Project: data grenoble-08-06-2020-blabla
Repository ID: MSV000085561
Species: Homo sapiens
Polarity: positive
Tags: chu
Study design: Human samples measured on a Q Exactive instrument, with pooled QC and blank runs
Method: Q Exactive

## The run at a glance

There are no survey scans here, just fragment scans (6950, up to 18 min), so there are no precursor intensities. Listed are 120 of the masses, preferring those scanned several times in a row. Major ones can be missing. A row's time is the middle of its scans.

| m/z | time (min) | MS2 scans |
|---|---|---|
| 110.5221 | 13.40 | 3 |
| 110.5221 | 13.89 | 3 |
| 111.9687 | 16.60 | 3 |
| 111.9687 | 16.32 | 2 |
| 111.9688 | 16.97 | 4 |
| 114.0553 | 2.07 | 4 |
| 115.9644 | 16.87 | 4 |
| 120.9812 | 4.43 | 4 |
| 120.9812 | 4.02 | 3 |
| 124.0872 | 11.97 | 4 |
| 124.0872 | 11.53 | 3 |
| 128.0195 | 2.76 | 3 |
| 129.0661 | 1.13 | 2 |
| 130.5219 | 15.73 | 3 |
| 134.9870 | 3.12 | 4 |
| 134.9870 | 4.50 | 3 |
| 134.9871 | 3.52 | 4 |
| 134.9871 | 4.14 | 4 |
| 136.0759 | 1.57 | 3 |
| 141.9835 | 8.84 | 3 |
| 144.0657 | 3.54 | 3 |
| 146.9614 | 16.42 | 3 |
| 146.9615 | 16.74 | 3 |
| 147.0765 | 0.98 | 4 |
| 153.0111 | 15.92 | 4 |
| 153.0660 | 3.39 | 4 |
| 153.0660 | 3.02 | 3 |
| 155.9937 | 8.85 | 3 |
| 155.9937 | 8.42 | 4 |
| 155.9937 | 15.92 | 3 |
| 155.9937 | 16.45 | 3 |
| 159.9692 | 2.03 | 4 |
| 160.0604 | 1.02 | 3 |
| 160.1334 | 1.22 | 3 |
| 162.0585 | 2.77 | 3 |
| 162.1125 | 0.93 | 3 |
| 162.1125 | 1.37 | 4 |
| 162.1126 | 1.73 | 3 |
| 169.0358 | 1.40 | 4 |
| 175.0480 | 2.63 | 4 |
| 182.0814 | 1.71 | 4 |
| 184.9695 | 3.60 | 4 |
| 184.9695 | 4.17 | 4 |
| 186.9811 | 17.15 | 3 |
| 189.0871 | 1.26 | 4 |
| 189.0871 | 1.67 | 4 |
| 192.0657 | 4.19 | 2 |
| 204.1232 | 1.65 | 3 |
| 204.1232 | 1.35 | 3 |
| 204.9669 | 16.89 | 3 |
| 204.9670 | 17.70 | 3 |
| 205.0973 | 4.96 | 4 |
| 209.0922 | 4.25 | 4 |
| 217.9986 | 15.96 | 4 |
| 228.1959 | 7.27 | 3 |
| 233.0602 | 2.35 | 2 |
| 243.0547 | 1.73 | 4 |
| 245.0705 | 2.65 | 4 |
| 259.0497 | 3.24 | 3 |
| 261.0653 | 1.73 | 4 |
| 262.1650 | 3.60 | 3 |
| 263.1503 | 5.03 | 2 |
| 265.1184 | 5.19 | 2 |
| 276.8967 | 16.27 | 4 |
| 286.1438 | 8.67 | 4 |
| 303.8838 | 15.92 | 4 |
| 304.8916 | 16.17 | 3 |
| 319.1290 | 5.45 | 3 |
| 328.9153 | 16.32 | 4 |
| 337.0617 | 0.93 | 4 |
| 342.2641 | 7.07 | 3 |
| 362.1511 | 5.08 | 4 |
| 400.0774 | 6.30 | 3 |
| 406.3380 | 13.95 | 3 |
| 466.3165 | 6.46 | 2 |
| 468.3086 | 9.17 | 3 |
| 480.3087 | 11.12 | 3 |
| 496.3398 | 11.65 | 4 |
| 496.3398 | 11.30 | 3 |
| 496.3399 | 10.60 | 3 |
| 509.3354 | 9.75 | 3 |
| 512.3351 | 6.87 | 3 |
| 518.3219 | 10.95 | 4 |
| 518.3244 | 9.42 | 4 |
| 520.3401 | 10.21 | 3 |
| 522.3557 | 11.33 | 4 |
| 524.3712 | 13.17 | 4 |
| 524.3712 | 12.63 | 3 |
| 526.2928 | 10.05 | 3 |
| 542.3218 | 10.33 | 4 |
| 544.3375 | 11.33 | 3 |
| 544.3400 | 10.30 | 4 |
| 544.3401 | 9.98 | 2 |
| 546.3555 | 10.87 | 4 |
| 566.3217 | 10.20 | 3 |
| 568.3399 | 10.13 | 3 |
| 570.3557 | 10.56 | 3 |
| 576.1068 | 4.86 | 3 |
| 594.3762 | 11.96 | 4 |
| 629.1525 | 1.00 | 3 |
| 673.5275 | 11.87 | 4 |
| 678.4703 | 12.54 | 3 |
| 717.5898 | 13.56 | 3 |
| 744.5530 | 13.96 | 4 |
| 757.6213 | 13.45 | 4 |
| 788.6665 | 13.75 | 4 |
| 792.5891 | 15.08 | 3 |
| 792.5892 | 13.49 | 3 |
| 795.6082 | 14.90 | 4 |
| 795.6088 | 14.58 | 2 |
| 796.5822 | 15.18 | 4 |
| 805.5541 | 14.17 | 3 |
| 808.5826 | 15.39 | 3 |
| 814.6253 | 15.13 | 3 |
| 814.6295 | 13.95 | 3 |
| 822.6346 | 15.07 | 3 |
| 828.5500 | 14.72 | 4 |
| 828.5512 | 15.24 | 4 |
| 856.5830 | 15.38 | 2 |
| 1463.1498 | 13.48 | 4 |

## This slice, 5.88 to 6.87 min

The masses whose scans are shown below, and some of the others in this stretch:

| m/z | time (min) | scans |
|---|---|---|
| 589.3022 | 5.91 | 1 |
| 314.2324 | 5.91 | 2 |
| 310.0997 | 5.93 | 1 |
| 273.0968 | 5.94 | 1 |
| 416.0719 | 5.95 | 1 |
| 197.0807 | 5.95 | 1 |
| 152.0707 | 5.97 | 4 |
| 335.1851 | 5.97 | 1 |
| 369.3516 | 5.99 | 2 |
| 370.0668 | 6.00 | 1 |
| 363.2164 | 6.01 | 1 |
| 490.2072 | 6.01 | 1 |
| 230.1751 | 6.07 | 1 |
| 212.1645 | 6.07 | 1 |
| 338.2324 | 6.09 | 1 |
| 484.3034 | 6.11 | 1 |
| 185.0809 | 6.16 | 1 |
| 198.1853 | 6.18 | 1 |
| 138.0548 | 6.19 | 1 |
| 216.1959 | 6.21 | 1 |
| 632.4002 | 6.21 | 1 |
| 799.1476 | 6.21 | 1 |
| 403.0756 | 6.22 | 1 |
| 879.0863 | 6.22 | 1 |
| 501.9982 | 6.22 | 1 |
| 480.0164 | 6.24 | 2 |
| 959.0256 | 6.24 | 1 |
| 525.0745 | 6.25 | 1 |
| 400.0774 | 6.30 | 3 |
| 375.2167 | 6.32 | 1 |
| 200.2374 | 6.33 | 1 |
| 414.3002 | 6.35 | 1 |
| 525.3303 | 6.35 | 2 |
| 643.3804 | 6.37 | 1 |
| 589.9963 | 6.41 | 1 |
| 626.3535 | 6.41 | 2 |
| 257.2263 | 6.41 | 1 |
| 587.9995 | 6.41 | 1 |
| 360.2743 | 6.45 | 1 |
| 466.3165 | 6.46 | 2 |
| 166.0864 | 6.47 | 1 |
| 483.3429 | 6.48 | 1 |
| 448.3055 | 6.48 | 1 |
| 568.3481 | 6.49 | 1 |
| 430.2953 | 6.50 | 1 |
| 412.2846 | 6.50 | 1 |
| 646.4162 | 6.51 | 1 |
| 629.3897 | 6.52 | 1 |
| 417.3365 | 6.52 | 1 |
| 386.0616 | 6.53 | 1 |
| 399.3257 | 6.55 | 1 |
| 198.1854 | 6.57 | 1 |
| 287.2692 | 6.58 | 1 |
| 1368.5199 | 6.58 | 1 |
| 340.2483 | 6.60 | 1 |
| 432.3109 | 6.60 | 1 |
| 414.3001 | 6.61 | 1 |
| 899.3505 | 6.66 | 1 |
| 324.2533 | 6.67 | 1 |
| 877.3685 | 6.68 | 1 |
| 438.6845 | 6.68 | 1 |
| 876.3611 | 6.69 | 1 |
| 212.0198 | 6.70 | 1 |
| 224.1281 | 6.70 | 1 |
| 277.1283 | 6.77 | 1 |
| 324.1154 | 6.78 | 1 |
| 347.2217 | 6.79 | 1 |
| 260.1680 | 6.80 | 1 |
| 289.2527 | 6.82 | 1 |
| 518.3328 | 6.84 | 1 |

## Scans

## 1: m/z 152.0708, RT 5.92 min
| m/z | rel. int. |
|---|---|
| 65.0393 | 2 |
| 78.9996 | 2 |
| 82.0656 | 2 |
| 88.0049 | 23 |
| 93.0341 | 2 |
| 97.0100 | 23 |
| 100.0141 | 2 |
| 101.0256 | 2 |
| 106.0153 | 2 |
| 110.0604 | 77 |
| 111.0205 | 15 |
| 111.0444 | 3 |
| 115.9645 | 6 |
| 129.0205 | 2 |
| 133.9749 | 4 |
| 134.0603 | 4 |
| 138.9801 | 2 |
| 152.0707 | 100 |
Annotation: C8H9NO2, seen as [M+H]+; assigned to Acetaminophen, CC(=O)Nc1ccc(O)cc1.
Chance of each structure for C8H9NO2 [M+H]+: Acetaminophen, CC(=O)Nc1ccc(O)cc1 (0.96); other (0.04)
Fragment ions: 152.0707 = C8H10NO2+ (precursor); 134.0603 = C8H8NO+ (loss of H2O); 110.0604 = C6H8NO+ (loss of C2H2O)

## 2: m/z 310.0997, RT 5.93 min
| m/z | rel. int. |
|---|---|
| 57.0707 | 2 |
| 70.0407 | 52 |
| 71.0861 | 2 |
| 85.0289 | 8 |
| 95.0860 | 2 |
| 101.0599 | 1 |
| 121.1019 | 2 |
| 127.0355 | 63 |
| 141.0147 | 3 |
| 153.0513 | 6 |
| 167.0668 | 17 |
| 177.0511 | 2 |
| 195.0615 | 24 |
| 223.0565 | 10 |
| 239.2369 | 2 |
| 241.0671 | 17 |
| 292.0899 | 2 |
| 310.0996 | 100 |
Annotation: C14H14F2N3O3+; most likely C14H13F2N3O3 as [M+H]+. No structure assigned. Class: Benzene and substituted derivatives.
Chance of each structure for C14H13F2N3O3 [M+H]+: O=C(O)C1COC(Cn2cncn2)(c2ccc(F)cc2F)C1 (in silico) (0.19); O=C(O)C1(C(O)(Cn2cncn2)c2ccc(F)cc2F)CC1 (0.05); other (0.76)
Fragment ions: 310.0996 = C14H14F2N3O3+ (precursor); 241.0671 = C12H11F2O3+ (loss of C2H3N3); 223.0565 = C12H9F2O2+ (loss of C2H5N3O); 195.0615 = C11H9F2O+ (loss of C3H5N3O2); 167.0668 = C10H9F2+ (loss of C4H5N3O3); 153.0513 = C9H7F2+ (loss of C5H7N3O3); 127.0355 = C7H5F2+ (loss of C7H9N3O3); 85.0289 = C4H5O2+

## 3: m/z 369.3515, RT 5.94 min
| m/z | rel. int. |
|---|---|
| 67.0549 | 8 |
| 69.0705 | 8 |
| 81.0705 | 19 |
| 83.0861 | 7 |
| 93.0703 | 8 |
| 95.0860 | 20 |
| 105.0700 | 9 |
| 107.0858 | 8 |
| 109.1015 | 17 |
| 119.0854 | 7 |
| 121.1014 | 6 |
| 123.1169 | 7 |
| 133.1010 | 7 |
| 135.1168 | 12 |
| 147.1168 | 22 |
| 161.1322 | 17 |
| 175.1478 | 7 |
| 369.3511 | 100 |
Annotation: The ion is C27H45+. Class: Steroids and steroid derivatives.
Chance of each structure: Cholestan-3-One, CC(C)CCCC(C)C1CCC2C3CCC4CC(=O)CCC4(C)C3CCC12C as [M+H-H2O]+ (0.18); 5-beta-cholestan-3-beta,6-beta-diol, CC(C)CCCC(C)C1CCC2C3CC(O)C4CC(O)CCC4(C)C3CCC12C as [M+H-2H2O]+ (0.07); 5beta-cholestane-3alpha,7alpha-diol, CC(C)CCCC(C)C1CCC2C3C(O)CC4CC(O)CCC4(C)C3CCC12C as [M+H-2H2O]+ (0.06); 5alpha-Hydroxycholesterol, CC(C)CCCC(C)C1CCC2C3CCC4(O)CC(O)CCC4(C)C3CCC12C as [M+H-2H2O]+ (0.06); CC(C)CCCC(C)C1CCC2C3CCC4CC(O)CC(O)C4(C)C3CCC12C as [M+H-2H2O]+ (0.05); other (0.58)
Fragment ions: 369.3511 = C27H45+ (precursor); 175.1478 = C13H19+ (loss of C14H26); 161.1322 = C12H17+; 147.1168 = C11H15+; 135.1168 = C10H15+; 133.1010 = C10H13+; 123.1169 = C9H15+; 121.1014 = C9H13+; 119.0854 = C9H11+; 109.1015 = C8H13+; 107.0858 = C8H11+; 105.0700 = C8H9+; 95.0860 = C7H11+; 93.0703 = C7H9+; 83.0861 = C6H11+; 81.0705 = C6H9+; 69.0705 = C5H9+; 67.0549 = C5H7+

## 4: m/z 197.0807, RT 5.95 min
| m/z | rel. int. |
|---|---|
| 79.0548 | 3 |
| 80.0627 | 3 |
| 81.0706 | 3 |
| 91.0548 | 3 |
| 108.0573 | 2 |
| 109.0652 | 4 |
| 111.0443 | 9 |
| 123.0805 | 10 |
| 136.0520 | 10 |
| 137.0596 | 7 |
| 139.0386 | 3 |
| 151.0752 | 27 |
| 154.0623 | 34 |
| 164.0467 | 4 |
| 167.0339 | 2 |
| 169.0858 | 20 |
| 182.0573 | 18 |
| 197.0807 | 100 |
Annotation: C10H13O4+; most likely C10H12O4 as [M+H]+. No structure assigned.
Chance of each structure for C10H12O4 [M+H]+: 2,6-dimethoxy-3,5-dimethylcyclohexa-2,5-diene-1,4-dione, COC1=C(C)C(=O)C(C)=C(OC)C1=O (0.07); Aurantiogliocladin, COC1=C(OC)C(=O)C(C)=C(C)C1=O (0.05); 4,5-dimethoxy-3,6-dimethylcyclohexa-3,5-diene-1,2-dione, COC1=C(C)C(=O)C(=O)C(C)=C1OC (0.04); other (0.84)
Fragment ions: 197.0807 = C10H13O4+ (precursor); 182.0573 = C9H10O4+•; 169.0858 = C9H13O3+ (loss of CO); 167.0339 = C8H7O4+ (loss of C2H6); 164.0467 = C9H8O3+•; 154.0623 = C8H10O3+•; 151.0752 = C9H11O2+ (loss of CH2O2); 139.0386 = C7H7O3+ (loss of C3H6O); 137.0596 = C8H9O2+ (loss of C2H4O2); 136.0520 = C8H8O2+•; 123.0805 = C8H11O+ (loss of C2H2O3); 111.0443 = C6H7O2+ (loss of C4H6O2); 109.0652 = C7H9O+ (loss of C3H4O3); 91.0548 = C7H7+ (loss of C3H6O4); 81.0706 = C6H9+ (loss of C4H4O4); 79.0548 = C6H7+ (loss of C4H6O4)

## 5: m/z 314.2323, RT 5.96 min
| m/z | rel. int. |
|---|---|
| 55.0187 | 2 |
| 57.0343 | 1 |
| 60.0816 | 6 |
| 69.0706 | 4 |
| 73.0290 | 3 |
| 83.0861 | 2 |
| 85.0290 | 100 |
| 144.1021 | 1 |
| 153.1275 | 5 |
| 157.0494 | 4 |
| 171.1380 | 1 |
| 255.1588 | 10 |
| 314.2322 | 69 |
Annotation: Fragments are those of a acylcarnitine. Mass fits CAR 10:1, C17H31NO4, as [M+H]+.
Fragment ions: 314.2322 = C17H32NO4+ (precursor); 157.0494 = C7H9O4+ (loss of C10H23N); 153.1275 = C10H17O+ (loss of C7H15NO3); 85.0290 = C4H5O2+; 60.0816 = C3H10N+

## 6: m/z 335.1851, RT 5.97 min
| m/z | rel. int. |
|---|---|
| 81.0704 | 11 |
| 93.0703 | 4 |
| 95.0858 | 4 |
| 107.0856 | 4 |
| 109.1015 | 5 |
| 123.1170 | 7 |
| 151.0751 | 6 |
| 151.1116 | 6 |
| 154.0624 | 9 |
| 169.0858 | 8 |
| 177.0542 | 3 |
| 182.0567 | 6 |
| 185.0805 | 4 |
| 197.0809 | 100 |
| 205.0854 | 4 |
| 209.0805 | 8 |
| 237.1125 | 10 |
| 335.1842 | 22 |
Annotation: The ion is C19H27O5+. Class: Prenol lipids.
Fragment ions: 335.1842 = C19H27O5+ (precursor); 237.1125 = C13H17O4+ (loss of C6H10O); 197.0809 = C10H13O4+ (loss of C9H14O); 169.0858 = C9H13O3+ (loss of C10H14O2); 151.1116 = C10H15O+ (loss of C9H12O4); 151.0751 = C9H11O2+ (loss of C10H16O3); 123.1170 = C9H15+; 109.1015 = C8H13+; 95.0858 = C7H11+; 93.0703 = C7H9+; 81.0704 = C6H9+

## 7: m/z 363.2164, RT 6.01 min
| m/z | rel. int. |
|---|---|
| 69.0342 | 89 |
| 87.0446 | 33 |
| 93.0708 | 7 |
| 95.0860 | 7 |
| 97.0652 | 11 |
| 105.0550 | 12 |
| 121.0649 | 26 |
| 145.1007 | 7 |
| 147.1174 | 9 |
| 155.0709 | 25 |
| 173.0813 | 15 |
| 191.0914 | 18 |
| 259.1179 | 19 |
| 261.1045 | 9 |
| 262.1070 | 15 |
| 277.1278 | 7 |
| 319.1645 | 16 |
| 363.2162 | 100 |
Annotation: Likely Hydrocortisone, CC12CCC(=O)C=C1CCC1C2C(O)CC2(C)C1CCC2(O)C(=O)CO or a close isomer (C21H30O5, [M+H]+). Class: Steroids and steroid derivatives.
Chance of each structure for C21H30O5 [M+H]+: Hydrocortisone, CC12CCC(=O)C=C1CCC1C2C(O)CC2(C)C1CCC2(O)C(=O)CO (0.14); 18-hydroxycorticosterone, CC12CCC(=O)C=C1CCC1C2C(O)CC2(CO)C(C(=O)CO)CCC12 (0.08); CC12CCC(=O)C=C1CCC1C2CCC2(C)C(O)(C(=O)CO)CCC12O (0.05); CC12CCC(=O)C=C1CCC1C2C(O)CC23COC(O)(CO)C2CCC13 (0.05); CC12CCC(=O)C=C1CCC1C2C(O)CC2(C)C1CCC21OC1(O)CO (0.04); other (0.64)
Fragment ions: 363.2162 = C21H31O5+ (precursor); 191.0914 = C8H15O5+ (loss of C13H16); 173.0813 = C8H13O4+ (loss of C13H18O); 155.0709 = C8H11O3+; 147.1174 = C11H15+; 145.1007 = C11H13+; 121.0649 = C8H9O+; 105.0550 = C4H9O3+; 97.0652 = C6H9O+; 95.0860 = C7H11+; 93.0708 = C7H9+; 87.0446 = C4H7O2+; 69.0342 = C4H5O+

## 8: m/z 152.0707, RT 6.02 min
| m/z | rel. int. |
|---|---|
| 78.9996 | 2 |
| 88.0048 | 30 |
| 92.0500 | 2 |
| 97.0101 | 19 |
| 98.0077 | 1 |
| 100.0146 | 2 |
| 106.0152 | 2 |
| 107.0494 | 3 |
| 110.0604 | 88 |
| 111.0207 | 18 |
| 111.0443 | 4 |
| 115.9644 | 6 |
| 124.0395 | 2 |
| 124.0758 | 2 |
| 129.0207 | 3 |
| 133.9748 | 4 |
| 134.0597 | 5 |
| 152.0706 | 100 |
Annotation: C8H9NO2, seen as [M+H]+; assigned to Acetaminophen, CC(=O)Nc1ccc(O)cc1.
Chance of each structure for C8H9NO2 [M+H]+: Acetaminophen, CC(=O)Nc1ccc(O)cc1 (0.96); other (0.04)
Fragment ions: 152.0706 = C8H10NO2+ (precursor); 134.0597 = C8H8NO+ (loss of H2O); 111.0443 = C6H7O2+ (loss of C2H3N); 110.0604 = C6H8NO+ (loss of C2H2O)

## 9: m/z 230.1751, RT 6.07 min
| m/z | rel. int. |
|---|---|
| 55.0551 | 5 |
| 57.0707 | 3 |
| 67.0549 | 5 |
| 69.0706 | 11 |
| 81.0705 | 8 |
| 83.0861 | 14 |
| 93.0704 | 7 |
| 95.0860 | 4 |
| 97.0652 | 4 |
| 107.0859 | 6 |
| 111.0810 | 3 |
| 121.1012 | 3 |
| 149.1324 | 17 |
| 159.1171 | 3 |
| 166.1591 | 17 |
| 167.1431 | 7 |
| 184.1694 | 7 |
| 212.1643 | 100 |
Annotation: C12H24NO3+; most likely C12H23NO3 as [M+H]+. No structure assigned. Class: Fatty Acyls.
Chance of each structure for C12H23NO3 [M+H]+: 12-amino-12-oxododecanoic acid, NC(=O)CCCCCCCCCCC(=O)O (in silico) (0.21); other (0.79)
Fragment ions: 212.1643 = C12H22NO2+ (loss of H2O); 184.1694 = C11H22NO+ (loss of CH2O2); 167.1431 = C11H19O+ (loss of CH5NO2); 166.1591 = C11H20N+ (loss of CH2O2 + H2O); 149.1324 = C11H17+; 107.0859 = C8H11+; 93.0704 = C7H9+; 83.0861 = C6H11+ (loss of C6H13NO3); 81.0705 = C6H9+ (loss of C6H15NO3); 69.0706 = C5H9+ (loss of C7H15NO3); 67.0549 = C5H7+ (loss of C7H17NO3); 55.0551 = C4H7+ (loss of C8H17NO3)

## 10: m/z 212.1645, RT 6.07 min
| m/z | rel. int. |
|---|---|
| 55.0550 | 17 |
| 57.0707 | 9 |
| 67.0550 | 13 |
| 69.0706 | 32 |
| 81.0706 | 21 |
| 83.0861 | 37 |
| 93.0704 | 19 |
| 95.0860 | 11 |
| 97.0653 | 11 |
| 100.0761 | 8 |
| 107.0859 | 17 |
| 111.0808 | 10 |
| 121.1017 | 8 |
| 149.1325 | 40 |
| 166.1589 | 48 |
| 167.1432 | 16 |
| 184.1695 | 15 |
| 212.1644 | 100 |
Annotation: Appears at about the same time as scan 9, and together they fit one molecule, C12H23NO3, as [M+H]+ there and [M+H-H2O]+ here. That would make the ion C12H22NO2+.
Chance of each structure: azacyclotridecane-2,13-dione, O=C1CCCCCCCCCCC(=O)N1 as [M+H]+ (0.16); 12-amino-12-oxododecanoic acid, NC(=O)CCCCCCCCCCC(=O)O as [M+H-H2O]+ (in silico) (0.09); other (0.75)
Fragment ions: 212.1644 = C12H22NO2+ (precursor); 184.1695 = C11H22NO+ (loss of CO); 167.1432 = C11H19O+ (loss of CH3NO); 166.1589 = C11H20N+ (loss of CH2O2); 149.1325 = C11H17+ (loss of CH5NO2); 121.1017 = C9H13+ (loss of C3H9NO2); 111.0808 = C7H11O+ (loss of C5H11NO); 107.0859 = C8H11+ (loss of C4H11NO2); 100.0761 = C5H10NO+ (loss of C7H12O); 97.0653 = C6H9O+ (loss of C6H13NO); 95.0860 = C7H11+ (loss of C5H11NO2); 93.0704 = C7H9+ (loss of C5H13NO2); 83.0861 = C6H11+ (loss of C6H11NO2); 81.0706 = C6H9+ (loss of C6H13NO2); 69.0706 = C5H9+ (loss of C7H13NO2); 67.0550 = C5H7+ (loss of C7H15NO2); 57.0707 = C4H9+ (loss of C8H13NO2); 55.0550 = C4H7+ (loss of C8H15NO2)

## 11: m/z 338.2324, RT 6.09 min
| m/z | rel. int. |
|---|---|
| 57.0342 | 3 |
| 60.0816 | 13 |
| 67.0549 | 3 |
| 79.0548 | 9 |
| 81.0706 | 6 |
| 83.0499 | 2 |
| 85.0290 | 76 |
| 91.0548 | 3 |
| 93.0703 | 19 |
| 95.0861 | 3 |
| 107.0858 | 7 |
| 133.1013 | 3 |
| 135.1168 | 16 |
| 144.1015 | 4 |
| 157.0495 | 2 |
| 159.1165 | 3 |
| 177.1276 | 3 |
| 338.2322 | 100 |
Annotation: Fragments are those of a acylcarnitine. Mass fits CAR 12:3, C19H31NO4, as [M+H]+.
Fragment ions: 338.2322 = C19H32NO4+ (precursor); 144.1015 = C7H14NO2+ (loss of C12H18O2); 135.1168 = C10H15+; 133.1013 = C10H13+; 107.0858 = C8H11+; 93.0703 = C7H9+; 85.0290 = C4H5O2+; 81.0706 = C6H9+; 79.0548 = C6H7+; 67.0549 = C5H7+; 60.0816 = C3H10N+

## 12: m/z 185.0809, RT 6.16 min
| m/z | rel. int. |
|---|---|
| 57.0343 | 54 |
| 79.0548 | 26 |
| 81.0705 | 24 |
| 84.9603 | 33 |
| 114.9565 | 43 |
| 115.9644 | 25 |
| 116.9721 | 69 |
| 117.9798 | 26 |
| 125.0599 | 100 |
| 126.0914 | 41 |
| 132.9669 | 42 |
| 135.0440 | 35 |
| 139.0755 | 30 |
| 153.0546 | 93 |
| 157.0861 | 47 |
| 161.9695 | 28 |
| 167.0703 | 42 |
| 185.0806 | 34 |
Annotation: The ion is C9H13O4+.
Chance of each structure for C9H12O4 [M+H]+: nigrosporione A, COC1=CC(=O)C2(C)COC(O)C12 (0.16); Annularin H, CCC(=O)CC1OC(=O)C=C1OC (0.09); Luteopyroxin, COC1=CC(=O)OC2OCC(C)C12 (0.08); other (0.67)
Fragment ions: 185.0806 = C9H13O4+ (precursor); 167.0703 = C9H11O3+ (loss of H2O); 157.0861 = C8H13O3+ (loss of CO); 153.0546 = C8H9O3+ (loss of CH4O); 139.0755 = C8H11O2+ (loss of CH2O2); 135.0440 = C8H7O2+; 125.0599 = C7H9O2+ (loss of C2H4O2); 81.0705 = C6H9+ (loss of C3H4O4); 79.0548 = C6H7+ (loss of C3H6O4); 57.0343 = C3H5O+ (loss of C6H8O3)

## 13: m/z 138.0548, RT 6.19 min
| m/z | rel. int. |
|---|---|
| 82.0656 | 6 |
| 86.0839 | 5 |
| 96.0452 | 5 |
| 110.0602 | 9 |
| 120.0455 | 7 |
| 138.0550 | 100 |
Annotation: The ion is C7H8NO2+.
Fragment ions: 138.0550 = C7H8NO2+ (precursor); 120.0455 = C7H6NO+ (loss of H2O); 110.0602 = C6H8NO+ (loss of CO); 96.0452 = C5H6NO+ (loss of C2H2O); 82.0656 = C5H8N+ (loss of C2O2)

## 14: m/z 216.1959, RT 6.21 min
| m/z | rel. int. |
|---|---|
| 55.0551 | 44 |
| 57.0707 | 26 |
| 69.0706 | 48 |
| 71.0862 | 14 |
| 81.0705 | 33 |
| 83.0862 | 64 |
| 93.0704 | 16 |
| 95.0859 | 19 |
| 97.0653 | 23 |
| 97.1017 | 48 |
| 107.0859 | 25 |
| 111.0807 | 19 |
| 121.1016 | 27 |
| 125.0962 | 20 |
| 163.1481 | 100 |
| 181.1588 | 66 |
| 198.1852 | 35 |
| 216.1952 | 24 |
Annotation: The ion is C12H26NO2+.
Fragment ions: 216.1952 = C12H26NO2+ (precursor); 198.1852 = C12H24NO+ (loss of H2O); 181.1588 = C12H21O+ (loss of H2O + NH3); 163.1481 = C12H19+ (loss of 2 H2O + NH3); 121.1016 = C9H13+; 111.0807 = C7H11O+; 107.0859 = C8H11+; 97.1017 = C7H13+ (loss of C5H13NO2); 97.0653 = C6H9O+; 95.0859 = C7H11+; 93.0704 = C7H9+; 83.0862 = C6H11+ (loss of C6H15NO2); 81.0705 = C6H9+; 71.0862 = C5H11+ (loss of C7H15NO2); 69.0706 = C5H9+ (loss of C7H17NO2); 57.0707 = C4H9+ (loss of C8H17NO2); 55.0551 = C4H7+ (loss of C8H19NO2)

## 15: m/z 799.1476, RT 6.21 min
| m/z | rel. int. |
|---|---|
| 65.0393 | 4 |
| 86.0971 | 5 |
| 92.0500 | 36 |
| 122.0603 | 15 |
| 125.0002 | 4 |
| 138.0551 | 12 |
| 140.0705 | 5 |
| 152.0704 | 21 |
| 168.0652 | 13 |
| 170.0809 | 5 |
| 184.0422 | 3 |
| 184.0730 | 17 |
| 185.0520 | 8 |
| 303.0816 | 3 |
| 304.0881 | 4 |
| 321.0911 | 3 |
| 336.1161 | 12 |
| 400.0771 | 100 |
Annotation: Likely COc1ccnc(CS(=O)(=O)c2nc3ccc(OC(F)F)cc3[nH]2)c1OC (C16H15F2N3O5S, [2M+H]+). Class: Benzimidazoles. Another ion of the same compound would help confirm this.
Fragment ions: 168.0652 = C6H12F2NS+; 152.0704 = C8H10NO2+; 140.0705 = C7H10NO2+; 138.0551 = C7H8NO2+; 122.0603 = C7H8NO+; 86.0971 = C5H12N+

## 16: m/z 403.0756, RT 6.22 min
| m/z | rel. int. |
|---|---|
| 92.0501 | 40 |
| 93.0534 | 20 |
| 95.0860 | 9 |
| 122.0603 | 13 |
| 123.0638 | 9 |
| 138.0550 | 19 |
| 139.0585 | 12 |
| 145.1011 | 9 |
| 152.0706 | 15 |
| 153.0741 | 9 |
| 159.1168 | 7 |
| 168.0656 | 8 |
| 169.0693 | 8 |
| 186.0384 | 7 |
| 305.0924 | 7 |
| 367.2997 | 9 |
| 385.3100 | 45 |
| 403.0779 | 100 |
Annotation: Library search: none. No confident formula. Low-mass fragments fit 138.0550 C7H8NO2+, 122.0603 C7H8NO+, 95.0860 C7H11+, 92.0501 C6H6N+.

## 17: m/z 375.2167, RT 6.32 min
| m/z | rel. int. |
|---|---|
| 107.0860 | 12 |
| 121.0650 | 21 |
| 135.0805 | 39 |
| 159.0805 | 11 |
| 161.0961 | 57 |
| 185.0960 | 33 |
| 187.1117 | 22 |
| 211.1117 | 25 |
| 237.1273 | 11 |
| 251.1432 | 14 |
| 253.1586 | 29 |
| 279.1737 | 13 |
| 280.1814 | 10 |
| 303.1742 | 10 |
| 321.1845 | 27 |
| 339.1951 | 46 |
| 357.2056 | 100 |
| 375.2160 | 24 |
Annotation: The ion is C22H31O5+.

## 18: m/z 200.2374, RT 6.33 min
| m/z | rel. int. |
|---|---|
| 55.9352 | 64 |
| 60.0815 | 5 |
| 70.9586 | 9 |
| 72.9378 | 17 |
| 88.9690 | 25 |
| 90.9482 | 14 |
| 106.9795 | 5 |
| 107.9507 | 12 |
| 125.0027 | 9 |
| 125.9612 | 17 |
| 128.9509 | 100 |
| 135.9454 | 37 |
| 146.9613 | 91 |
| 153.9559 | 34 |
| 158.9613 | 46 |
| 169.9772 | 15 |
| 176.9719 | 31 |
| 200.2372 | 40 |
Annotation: Best ion formula, uncertain: C13H30N+. This spectrum alone may not be enough to confirm it. Much of the strong signal is not assigned to this ion.

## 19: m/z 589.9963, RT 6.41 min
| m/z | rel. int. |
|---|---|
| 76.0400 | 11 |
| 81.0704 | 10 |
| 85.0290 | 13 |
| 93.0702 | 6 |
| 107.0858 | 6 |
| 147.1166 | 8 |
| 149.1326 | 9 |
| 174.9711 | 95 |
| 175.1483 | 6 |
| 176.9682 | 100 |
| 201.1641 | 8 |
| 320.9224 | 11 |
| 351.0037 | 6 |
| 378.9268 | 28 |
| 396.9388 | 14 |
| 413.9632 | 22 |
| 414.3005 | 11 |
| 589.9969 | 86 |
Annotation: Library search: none. No confident formula. Low-mass fragments fit 149.1326 C11H17+, 107.0858 C8H11+, 93.0702 C7H9+, 85.0290 C4H5O2+, 81.0704 C6H9+, 76.0400 C2H6NO2+.

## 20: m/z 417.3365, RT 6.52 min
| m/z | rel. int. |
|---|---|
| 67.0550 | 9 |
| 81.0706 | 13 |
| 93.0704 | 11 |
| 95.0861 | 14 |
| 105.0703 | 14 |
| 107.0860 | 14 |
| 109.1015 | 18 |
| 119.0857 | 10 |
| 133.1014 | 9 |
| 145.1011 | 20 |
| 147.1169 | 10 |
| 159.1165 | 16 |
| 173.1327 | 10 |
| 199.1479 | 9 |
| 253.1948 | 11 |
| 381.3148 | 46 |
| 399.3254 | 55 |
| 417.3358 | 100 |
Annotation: C27H45O3+; most likely C27H48O5 as [M+H-2H2O]+. No structure assigned. Class: Steroids and steroid derivatives.
Chance of each structure for C27H48O5 [M+H-2H2O]+: CC(CO)CC(O)CC(C)C1CCC2C3C(O)CC4CC(O)CCC4(C)C3CC(O)C12C (0.06); Latimerol, CC(CCCC(CO)CO)C1CCC2C3C(O)CC4CC(O)CCC4(C)C3CC(O)C12C (0.05); 5beta-Bufol, CC(CCCC(C)(O)CO)C1CCC2C3C(O)CC4CC(O)CCC4(C)C3CC(O)C12C (0.04); other (0.85)
Fragment ions: 417.3358 = C27H45O3+ (precursor); 199.1479 = C15H19+; 173.1327 = C13H17+; 159.1165 = C12H15+; 147.1169 = C11H15+; 145.1011 = C11H13+; 133.1014 = C10H13+; 119.0857 = C9H11+; 109.1015 = C8H13+; 107.0860 = C8H11+; 105.0703 = C8H9+; 95.0861 = C7H11+; 93.0704 = C7H9+; 81.0706 = C6H9+; 67.0550 = C5H7+

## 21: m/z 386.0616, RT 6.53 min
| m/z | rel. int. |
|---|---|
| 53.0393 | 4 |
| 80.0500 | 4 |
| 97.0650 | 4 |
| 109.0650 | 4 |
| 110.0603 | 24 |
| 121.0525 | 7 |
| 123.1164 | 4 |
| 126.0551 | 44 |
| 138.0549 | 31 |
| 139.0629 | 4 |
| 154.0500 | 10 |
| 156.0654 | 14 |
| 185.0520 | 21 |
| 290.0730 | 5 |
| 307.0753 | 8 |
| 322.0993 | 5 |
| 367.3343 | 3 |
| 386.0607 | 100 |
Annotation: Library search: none. No confident formula. Low-mass fragments fit 154.0500 C7H8NO3+, 126.0551 C6H8NO2+, 110.0603 C6H8NO+, 109.0650 C7H9O+, 97.0650 C6H9O+, 80.0500 C5H6N+, 53.0393 C4H5+.

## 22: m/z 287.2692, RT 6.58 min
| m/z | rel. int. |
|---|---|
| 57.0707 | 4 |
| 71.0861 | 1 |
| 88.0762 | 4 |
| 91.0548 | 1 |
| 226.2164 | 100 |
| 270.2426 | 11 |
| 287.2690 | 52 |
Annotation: C16H35N2O2+; most likely C16H34N2O2 as [M+H]+. No structure assigned.

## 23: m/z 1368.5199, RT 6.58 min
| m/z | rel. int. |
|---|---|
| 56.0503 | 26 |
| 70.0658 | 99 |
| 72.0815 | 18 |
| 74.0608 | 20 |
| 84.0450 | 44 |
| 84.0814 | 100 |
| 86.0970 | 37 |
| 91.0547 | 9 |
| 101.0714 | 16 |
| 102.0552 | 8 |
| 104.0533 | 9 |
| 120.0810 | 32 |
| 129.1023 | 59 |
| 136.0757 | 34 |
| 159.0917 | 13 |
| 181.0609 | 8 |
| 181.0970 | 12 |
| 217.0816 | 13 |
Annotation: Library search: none. No confident formula. Low-mass fragments fit 136.0757 C8H10NO+, 129.1023 C6H13N2O+, 120.0810 C8H10N+, 102.0552 C4H8NO2+, 101.0714 C4H9N2O+, 91.0547 C7H7+, 86.0970 C5H12N+, 84.0814 C5H10N+, 84.0450 C4H6NO+, 74.0608 C3H8NO+, 72.0815 C4H10N+, 70.0658 C4H8N+. Commonly read as 136.0757 (tyrosine immonium), 120.0810 (phenylalanine immonium), 86.0970 (leucine or isoleucine immonium), though other structures fit.

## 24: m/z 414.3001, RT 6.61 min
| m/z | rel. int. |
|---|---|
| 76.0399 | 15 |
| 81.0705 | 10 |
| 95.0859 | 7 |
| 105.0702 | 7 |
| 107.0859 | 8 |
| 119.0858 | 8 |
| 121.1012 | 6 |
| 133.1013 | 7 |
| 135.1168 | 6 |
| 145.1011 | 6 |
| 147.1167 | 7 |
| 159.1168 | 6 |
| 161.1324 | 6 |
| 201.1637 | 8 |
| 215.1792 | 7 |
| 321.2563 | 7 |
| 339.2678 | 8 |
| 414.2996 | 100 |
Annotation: The ion is C26H40NO3+. Class: Steroids and steroid derivatives.
Fragment ions: 414.2996 = C26H40NO3+ (precursor); 201.1637 = C15H21+; 161.1324 = C12H17+; 159.1168 = C12H15+; 147.1167 = C11H15+; 145.1011 = C11H13+; 135.1168 = C10H15+; 133.1013 = C10H13+; 121.1012 = C9H13+; 119.0858 = C9H11+; 107.0859 = C8H11+; 105.0702 = C8H9+; 95.0859 = C7H11+; 81.0705 = C6H9+; 76.0399 = C2H6NO2+

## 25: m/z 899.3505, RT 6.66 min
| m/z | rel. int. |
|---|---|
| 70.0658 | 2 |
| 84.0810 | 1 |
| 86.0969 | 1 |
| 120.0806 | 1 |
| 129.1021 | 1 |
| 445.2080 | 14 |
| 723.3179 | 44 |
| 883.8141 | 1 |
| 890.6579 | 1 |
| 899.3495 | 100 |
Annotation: Tentatively CCC(C(C)OC1OC(C(=O)O)C(O)C(O)C1O)n1ncn(-c2ccc(N3CCN(c4ccc(OCC5COC(Cn6cncn6)(c6ccc(F)cc6F)C5)cc4)CC3)cc2)c1=O or a related isomer (C43H50F2N8O10, [M+Na]+). Another ion of the same compound would help confirm this.

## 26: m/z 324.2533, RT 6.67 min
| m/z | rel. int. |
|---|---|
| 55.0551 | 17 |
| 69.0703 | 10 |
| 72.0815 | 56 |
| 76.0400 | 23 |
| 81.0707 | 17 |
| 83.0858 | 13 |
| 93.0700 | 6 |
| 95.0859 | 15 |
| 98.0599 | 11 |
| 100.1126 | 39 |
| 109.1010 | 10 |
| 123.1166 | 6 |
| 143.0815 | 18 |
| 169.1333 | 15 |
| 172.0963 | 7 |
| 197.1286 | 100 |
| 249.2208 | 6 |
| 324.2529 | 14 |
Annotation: Best ion formula, uncertain: C19H34NO3+.
Fragment ions: 324.2529 = C19H34NO3+ (precursor); 123.1166 = C9H15+; 109.1010 = C8H13+; 100.1126 = C6H14N+; 98.0599 = C5H8NO+; 95.0859 = C7H11+; 93.0700 = C7H9+; 83.0858 = C6H11+; 81.0707 = C6H9+; 76.0400 = C2H6NO2+; 72.0815 = C4H10N+; 69.0703 = C5H9+; 55.0551 = C4H7+

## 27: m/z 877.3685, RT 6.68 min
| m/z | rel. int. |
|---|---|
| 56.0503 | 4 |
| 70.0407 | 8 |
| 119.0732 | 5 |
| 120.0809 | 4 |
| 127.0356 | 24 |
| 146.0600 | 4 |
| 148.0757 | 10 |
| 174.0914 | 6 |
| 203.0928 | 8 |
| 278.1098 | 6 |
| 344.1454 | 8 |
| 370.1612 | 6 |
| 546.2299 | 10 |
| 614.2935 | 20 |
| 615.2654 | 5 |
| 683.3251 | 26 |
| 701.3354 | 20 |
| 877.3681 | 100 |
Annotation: Comes out with scan 25, and the two masses fit one molecule, C43H50F2N8O10, as [M+Na]+ there and [M+H]+ here. Tentatively CCC(C(C)OC1OC(C(=O)O)C(O)C(O)C1O)n1ncn(-c2ccc(N3CCN(c4ccc(OCC5COC(Cn6cncn6)(c6ccc(F)cc6F)C5)cc4)CC3)cc2)c1=O or a related isomer (C43H50F2N8O10, [M+H]+).
Fragment ions: 877.3681 = C43H51F2N8O10+ (precursor); 148.0757 = C9H10NO+; 120.0809 = C8H10N+; 56.0503 = C3H6N+

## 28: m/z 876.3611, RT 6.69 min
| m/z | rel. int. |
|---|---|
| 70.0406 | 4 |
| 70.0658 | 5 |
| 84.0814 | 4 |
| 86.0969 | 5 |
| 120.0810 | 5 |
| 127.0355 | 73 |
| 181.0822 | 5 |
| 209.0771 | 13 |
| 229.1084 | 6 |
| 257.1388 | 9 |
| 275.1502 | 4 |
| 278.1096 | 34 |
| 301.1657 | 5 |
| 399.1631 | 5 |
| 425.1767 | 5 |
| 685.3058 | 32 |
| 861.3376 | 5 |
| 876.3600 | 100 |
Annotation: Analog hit: Posaconazole | CCC(C(C)O)n1ncn(-c2ccc(N3CCN(c4ccc(OCC5COC(Cn6cncn6)(c6ccc(F)cc6F)C5)cc4)CC3)cc2)c1=O | [M]+ | delta +176.0321 | +C6H8O6. That gives C43H50F2N8O10+. The formula is firmer than the structure.
Fragment ions: 876.3600 = C43H50F2N8O10+ (precursor); 301.1657 = C15H25O6+; 278.1096 = C17H13FN3+; 275.1502 = C13H23O6+; 120.0810 = C8H10N+

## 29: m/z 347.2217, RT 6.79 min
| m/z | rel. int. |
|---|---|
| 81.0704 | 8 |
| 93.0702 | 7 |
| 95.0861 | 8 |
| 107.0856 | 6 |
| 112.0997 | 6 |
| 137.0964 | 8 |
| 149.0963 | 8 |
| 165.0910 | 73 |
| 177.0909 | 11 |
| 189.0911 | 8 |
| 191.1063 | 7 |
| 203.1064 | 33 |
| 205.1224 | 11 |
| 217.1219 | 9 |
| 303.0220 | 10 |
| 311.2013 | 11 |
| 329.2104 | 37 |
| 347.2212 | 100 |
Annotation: C21H31O4+; most likely C21H30O4 as [M+H]+. No structure assigned.
Chance of each structure for C21H30O4 [M+H]+: Cc1c(C)c2c(c(C)c1O)C=CC(C)(CCCC(C)CCC(=O)O)O2 (in silico) (0.13); other (0.87)
Fragment ions: 347.2212 = C21H31O4+ (precursor); 311.2013 = C21H27O2+ (loss of 2 H2O); 205.1224 = C13H17O2+ (loss of C8H14O2); 189.0911 = C12H13O2+ (loss of C9H18O2); 177.0909 = C11H13O2+ (loss of C10H18O2); 165.0910 = C10H13O2+ (loss of C11H18O2); 149.0963 = C10H13O+ (loss of C11H18O3); 137.0964 = C9H13O+; 107.0856 = C8H11+; 95.0861 = C7H11+; 93.0702 = C7H9+; 81.0704 = C6H9+

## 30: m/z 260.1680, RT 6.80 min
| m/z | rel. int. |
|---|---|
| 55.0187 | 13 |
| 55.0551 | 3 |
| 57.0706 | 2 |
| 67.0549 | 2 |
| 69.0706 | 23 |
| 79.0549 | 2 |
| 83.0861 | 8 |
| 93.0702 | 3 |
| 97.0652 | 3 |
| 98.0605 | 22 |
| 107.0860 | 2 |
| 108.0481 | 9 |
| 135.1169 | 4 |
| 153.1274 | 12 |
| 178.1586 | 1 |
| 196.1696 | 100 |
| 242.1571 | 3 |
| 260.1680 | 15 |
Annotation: C13H26NO2S+; most likely C13H25NO2S as [M+H]+. No structure assigned.
Fragment ions: 260.1680 = C13H26NO2S+ (precursor); 196.1696 = C12H22NO+ (loss of CH4OS); 153.1274 = C10H17O+ (loss of C3H9NOS); 135.1169 = C10H15+; 108.0481 = C3H10NOS+ (loss of C10H16O); 98.0605 = C5H8NO+ (loss of C8H18OS); 83.0861 = C6H11+ (loss of C7H15NO2S); 69.0706 = C5H9+ (loss of C8H17NO2S); 55.0187 = C3H3O+

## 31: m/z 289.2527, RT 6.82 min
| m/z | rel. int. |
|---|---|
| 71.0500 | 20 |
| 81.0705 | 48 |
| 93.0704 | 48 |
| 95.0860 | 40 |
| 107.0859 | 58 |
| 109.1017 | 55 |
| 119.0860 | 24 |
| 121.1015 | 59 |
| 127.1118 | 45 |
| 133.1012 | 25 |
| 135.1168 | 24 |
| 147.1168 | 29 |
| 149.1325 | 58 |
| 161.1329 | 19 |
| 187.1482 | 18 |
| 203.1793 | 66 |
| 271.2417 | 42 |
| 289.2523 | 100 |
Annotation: The ion is C20H33O+.
Fragment ions: 289.2523 = C20H33O+ (precursor); 203.1793 = C15H23+ (loss of C5H10O); 187.1482 = C14H19+ (loss of C6H14O); 161.1329 = C12H17+ (loss of C8H16O); 149.1325 = C11H17+ (loss of C9H16O); 147.1168 = C11H15+ (loss of C9H18O); 135.1168 = C10H15+ (loss of C10H18O); 133.1012 = C10H13+ (loss of C10H20O); 127.1118 = C8H15O+ (loss of C12H18); 121.1015 = C9H13+ (loss of C11H20O); 119.0860 = C9H11+ (loss of C11H22O); 109.1017 = C8H13+ (loss of C12H20O); 107.0859 = C8H11+ (loss of C12H22O); 95.0860 = C7H11+ (loss of C13H22O); 93.0704 = C7H9+ (loss of C13H24O); 81.0705 = C6H9+; 71.0500 = C4H7O+

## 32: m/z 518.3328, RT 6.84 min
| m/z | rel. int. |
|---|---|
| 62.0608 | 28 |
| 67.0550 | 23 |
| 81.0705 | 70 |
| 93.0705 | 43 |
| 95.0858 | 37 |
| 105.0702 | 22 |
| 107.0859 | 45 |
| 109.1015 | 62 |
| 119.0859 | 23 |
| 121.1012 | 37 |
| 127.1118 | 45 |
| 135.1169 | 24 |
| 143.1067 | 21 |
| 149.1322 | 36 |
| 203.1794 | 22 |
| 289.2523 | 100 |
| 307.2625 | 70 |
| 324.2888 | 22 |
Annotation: Best ion formula, uncertain: C26H48NO9+.
Fragment ions: 203.1794 = C15H23+; 149.1322 = C11H17+; 143.1067 = C8H15O2+; 135.1169 = C10H15+; 127.1118 = C8H15O+; 121.1012 = C9H13+; 119.0859 = C9H11+; 109.1015 = C8H13+; 107.0859 = C8H11+; 105.0702 = C8H9+; 95.0858 = C7H11+; 93.0705 = C7H9+; 81.0705 = C6H9+; 67.0550 = C5H7+

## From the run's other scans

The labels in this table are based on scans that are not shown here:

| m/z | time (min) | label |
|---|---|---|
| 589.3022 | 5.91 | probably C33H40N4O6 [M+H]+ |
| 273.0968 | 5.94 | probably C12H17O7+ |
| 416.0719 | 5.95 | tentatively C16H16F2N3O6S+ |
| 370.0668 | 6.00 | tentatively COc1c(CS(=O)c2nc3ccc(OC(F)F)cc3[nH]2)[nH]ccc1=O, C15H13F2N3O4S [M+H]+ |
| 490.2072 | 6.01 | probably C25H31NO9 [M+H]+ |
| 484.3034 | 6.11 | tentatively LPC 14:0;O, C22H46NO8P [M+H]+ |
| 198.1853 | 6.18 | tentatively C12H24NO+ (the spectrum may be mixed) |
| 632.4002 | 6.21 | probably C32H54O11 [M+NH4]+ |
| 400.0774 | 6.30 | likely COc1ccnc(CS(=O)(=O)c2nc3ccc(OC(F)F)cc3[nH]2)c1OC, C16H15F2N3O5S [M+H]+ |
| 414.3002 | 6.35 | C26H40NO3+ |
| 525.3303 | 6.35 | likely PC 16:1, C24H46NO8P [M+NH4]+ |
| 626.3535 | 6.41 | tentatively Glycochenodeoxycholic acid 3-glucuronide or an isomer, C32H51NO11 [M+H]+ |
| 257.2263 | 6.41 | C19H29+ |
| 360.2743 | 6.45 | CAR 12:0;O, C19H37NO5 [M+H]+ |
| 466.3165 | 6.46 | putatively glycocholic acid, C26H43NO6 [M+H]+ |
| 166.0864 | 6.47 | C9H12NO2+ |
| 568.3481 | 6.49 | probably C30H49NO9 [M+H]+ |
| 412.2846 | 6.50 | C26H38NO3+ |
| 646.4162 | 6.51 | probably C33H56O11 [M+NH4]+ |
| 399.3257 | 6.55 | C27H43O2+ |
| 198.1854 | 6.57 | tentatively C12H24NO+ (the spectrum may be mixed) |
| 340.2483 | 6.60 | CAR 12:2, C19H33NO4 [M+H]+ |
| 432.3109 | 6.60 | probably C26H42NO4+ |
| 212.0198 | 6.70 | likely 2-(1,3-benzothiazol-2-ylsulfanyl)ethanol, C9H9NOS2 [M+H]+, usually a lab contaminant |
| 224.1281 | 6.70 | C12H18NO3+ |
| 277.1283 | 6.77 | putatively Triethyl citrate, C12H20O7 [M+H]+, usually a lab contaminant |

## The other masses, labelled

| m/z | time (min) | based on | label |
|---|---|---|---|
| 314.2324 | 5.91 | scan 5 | CAR 10:1, C17H31NO4 [M+H]+ |
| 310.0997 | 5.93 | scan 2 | probably C14H13F2N3O3 [M+H]+ |
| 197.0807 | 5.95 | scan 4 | probably C10H12O4 [M+H]+ |
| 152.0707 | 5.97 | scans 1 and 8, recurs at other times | Acetaminophen, C8H9NO2 [M+H]+ (perhaps background, or a peak's tail) |
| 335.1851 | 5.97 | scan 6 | C19H27O5+ |
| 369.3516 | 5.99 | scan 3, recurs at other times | C27H45+ (perhaps background, or a peak's tail) |
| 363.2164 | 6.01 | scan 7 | likely Hydrocortisone or an isomer, C21H30O5 [M+H]+ |
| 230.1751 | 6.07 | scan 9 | probably C12H23NO3 [M+H]+ |
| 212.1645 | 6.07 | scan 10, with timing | probably [M+H-H2O]+ of the molecule that gives 230.1751 (C12H23NO3) |
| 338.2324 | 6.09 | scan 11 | CAR 12:3, C19H31NO4 [M+H]+ |
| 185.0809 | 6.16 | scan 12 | C9H13O4+ |
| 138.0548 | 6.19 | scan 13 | C7H8NO2+ |
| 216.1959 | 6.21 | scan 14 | C12H26NO2+ |
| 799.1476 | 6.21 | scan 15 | likely COc1ccnc(CS(=O)(=O)c2nc3ccc(OC(F)F)cc3[nH]2)c1OC, C16H15F2N3O5S [2M+H]+ |
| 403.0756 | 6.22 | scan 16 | no label |
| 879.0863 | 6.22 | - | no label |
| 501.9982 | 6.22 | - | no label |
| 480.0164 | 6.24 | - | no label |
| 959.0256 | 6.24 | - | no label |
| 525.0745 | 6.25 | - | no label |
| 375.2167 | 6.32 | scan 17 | probably C22H31O5+ |
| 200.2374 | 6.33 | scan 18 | tentatively C13H30N+ (the spectrum may be mixed) |
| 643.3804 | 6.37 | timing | probably [M+NH4]+ of the molecule that gives 626.3535 (tentatively Glycochenodeoxycholic acid 3-glucuronide or an isomer) |
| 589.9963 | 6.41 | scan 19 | no label |
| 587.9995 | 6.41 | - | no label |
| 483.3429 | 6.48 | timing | probably [M+NH4]+ of the molecule that gives 466.3165 (putatively glycocholic acid) |
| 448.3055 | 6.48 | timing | probably [M+H-H2O]+ of the molecule that gives 466.3165 (putatively glycocholic acid) |
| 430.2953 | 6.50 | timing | probably [M+H-2H2O]+ of the molecule that gives 466.3165 (putatively glycocholic acid) |
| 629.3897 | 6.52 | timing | probably [M+H]+ of the molecule that gives 646.4162 (C33H56O11) |
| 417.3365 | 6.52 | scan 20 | probably C27H48O5 [M+H-2H2O]+ |
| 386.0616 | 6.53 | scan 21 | no label |
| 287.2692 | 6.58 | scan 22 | probably C16H34N2O2 [M+H]+ |
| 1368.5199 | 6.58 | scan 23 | no label |
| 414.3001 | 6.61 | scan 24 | C26H40NO3+ |
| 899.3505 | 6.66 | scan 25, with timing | probably [M+Na]+ of the molecule that gives 877.3685 (C43H50F2N8O10) |
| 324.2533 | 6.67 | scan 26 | tentatively C19H34NO3+ |
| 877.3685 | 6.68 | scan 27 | tentatively CCC(C(C)OC1OC(C(=O)O)C(O)C(O)C1O)n1ncn(-c2ccc(N3CCN(c4ccc(OCC5COC(Cn6cncn6)(c6ccc(F)cc6F)C5)cc4)CC3)cc2)c1=O or an isomer, C43H50F2N8O10 [M+H]+ |
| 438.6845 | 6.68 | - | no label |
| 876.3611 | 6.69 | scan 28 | C43H50F2N8O10+ |
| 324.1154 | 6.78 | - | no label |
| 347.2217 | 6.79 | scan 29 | probably C21H30O4 [M+H]+ |
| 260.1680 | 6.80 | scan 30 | probably C13H25NO2S [M+H]+ |
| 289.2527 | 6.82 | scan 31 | C20H33O+ |
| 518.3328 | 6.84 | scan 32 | tentatively C26H48NO9+ |

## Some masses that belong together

- At 6.07 min, 2 masses probably come from one molecule, C12H23NO3: 230.1751 [M+H]+ and 212.1645 [M+H-H2O]+.
- At 6.41 min, 2 masses probably come from one molecule, tentatively Glycochenodeoxycholic acid 3-glucuronide or an isomer (C32H51NO11): 626.3535 [M+H]+ and 643.3804 [M+NH4]+.
- At 6.46 min, 4 masses probably come from one molecule, putatively glycocholic acid (C26H43NO6): 466.3165 [M+H]+, 483.3429 [M+NH4]+, 448.3055 [M+H-H2O]+ and 430.2953 [M+H-2H2O]+.
- At 6.51 min, 2 masses probably come from one molecule, C33H56O11: 646.4162 [M+NH4]+ and 629.3897 [M+H]+.
- At 6.68 min, 2 masses probably come from one molecule, tentatively CCC(C(C)OC1OC(C(=O)O)C(O)C(O)C1O)n1ncn(-c2ccc(N3CCN(c4ccc(OCC5COC(Cn6cncn6)(c6ccc(F)cc6F)C5)cc4)CC3)cc2)c1=O or an isomer (C43H50F2N8O10): 877.3685 [M+H]+ and 899.3505 [M+Na]+.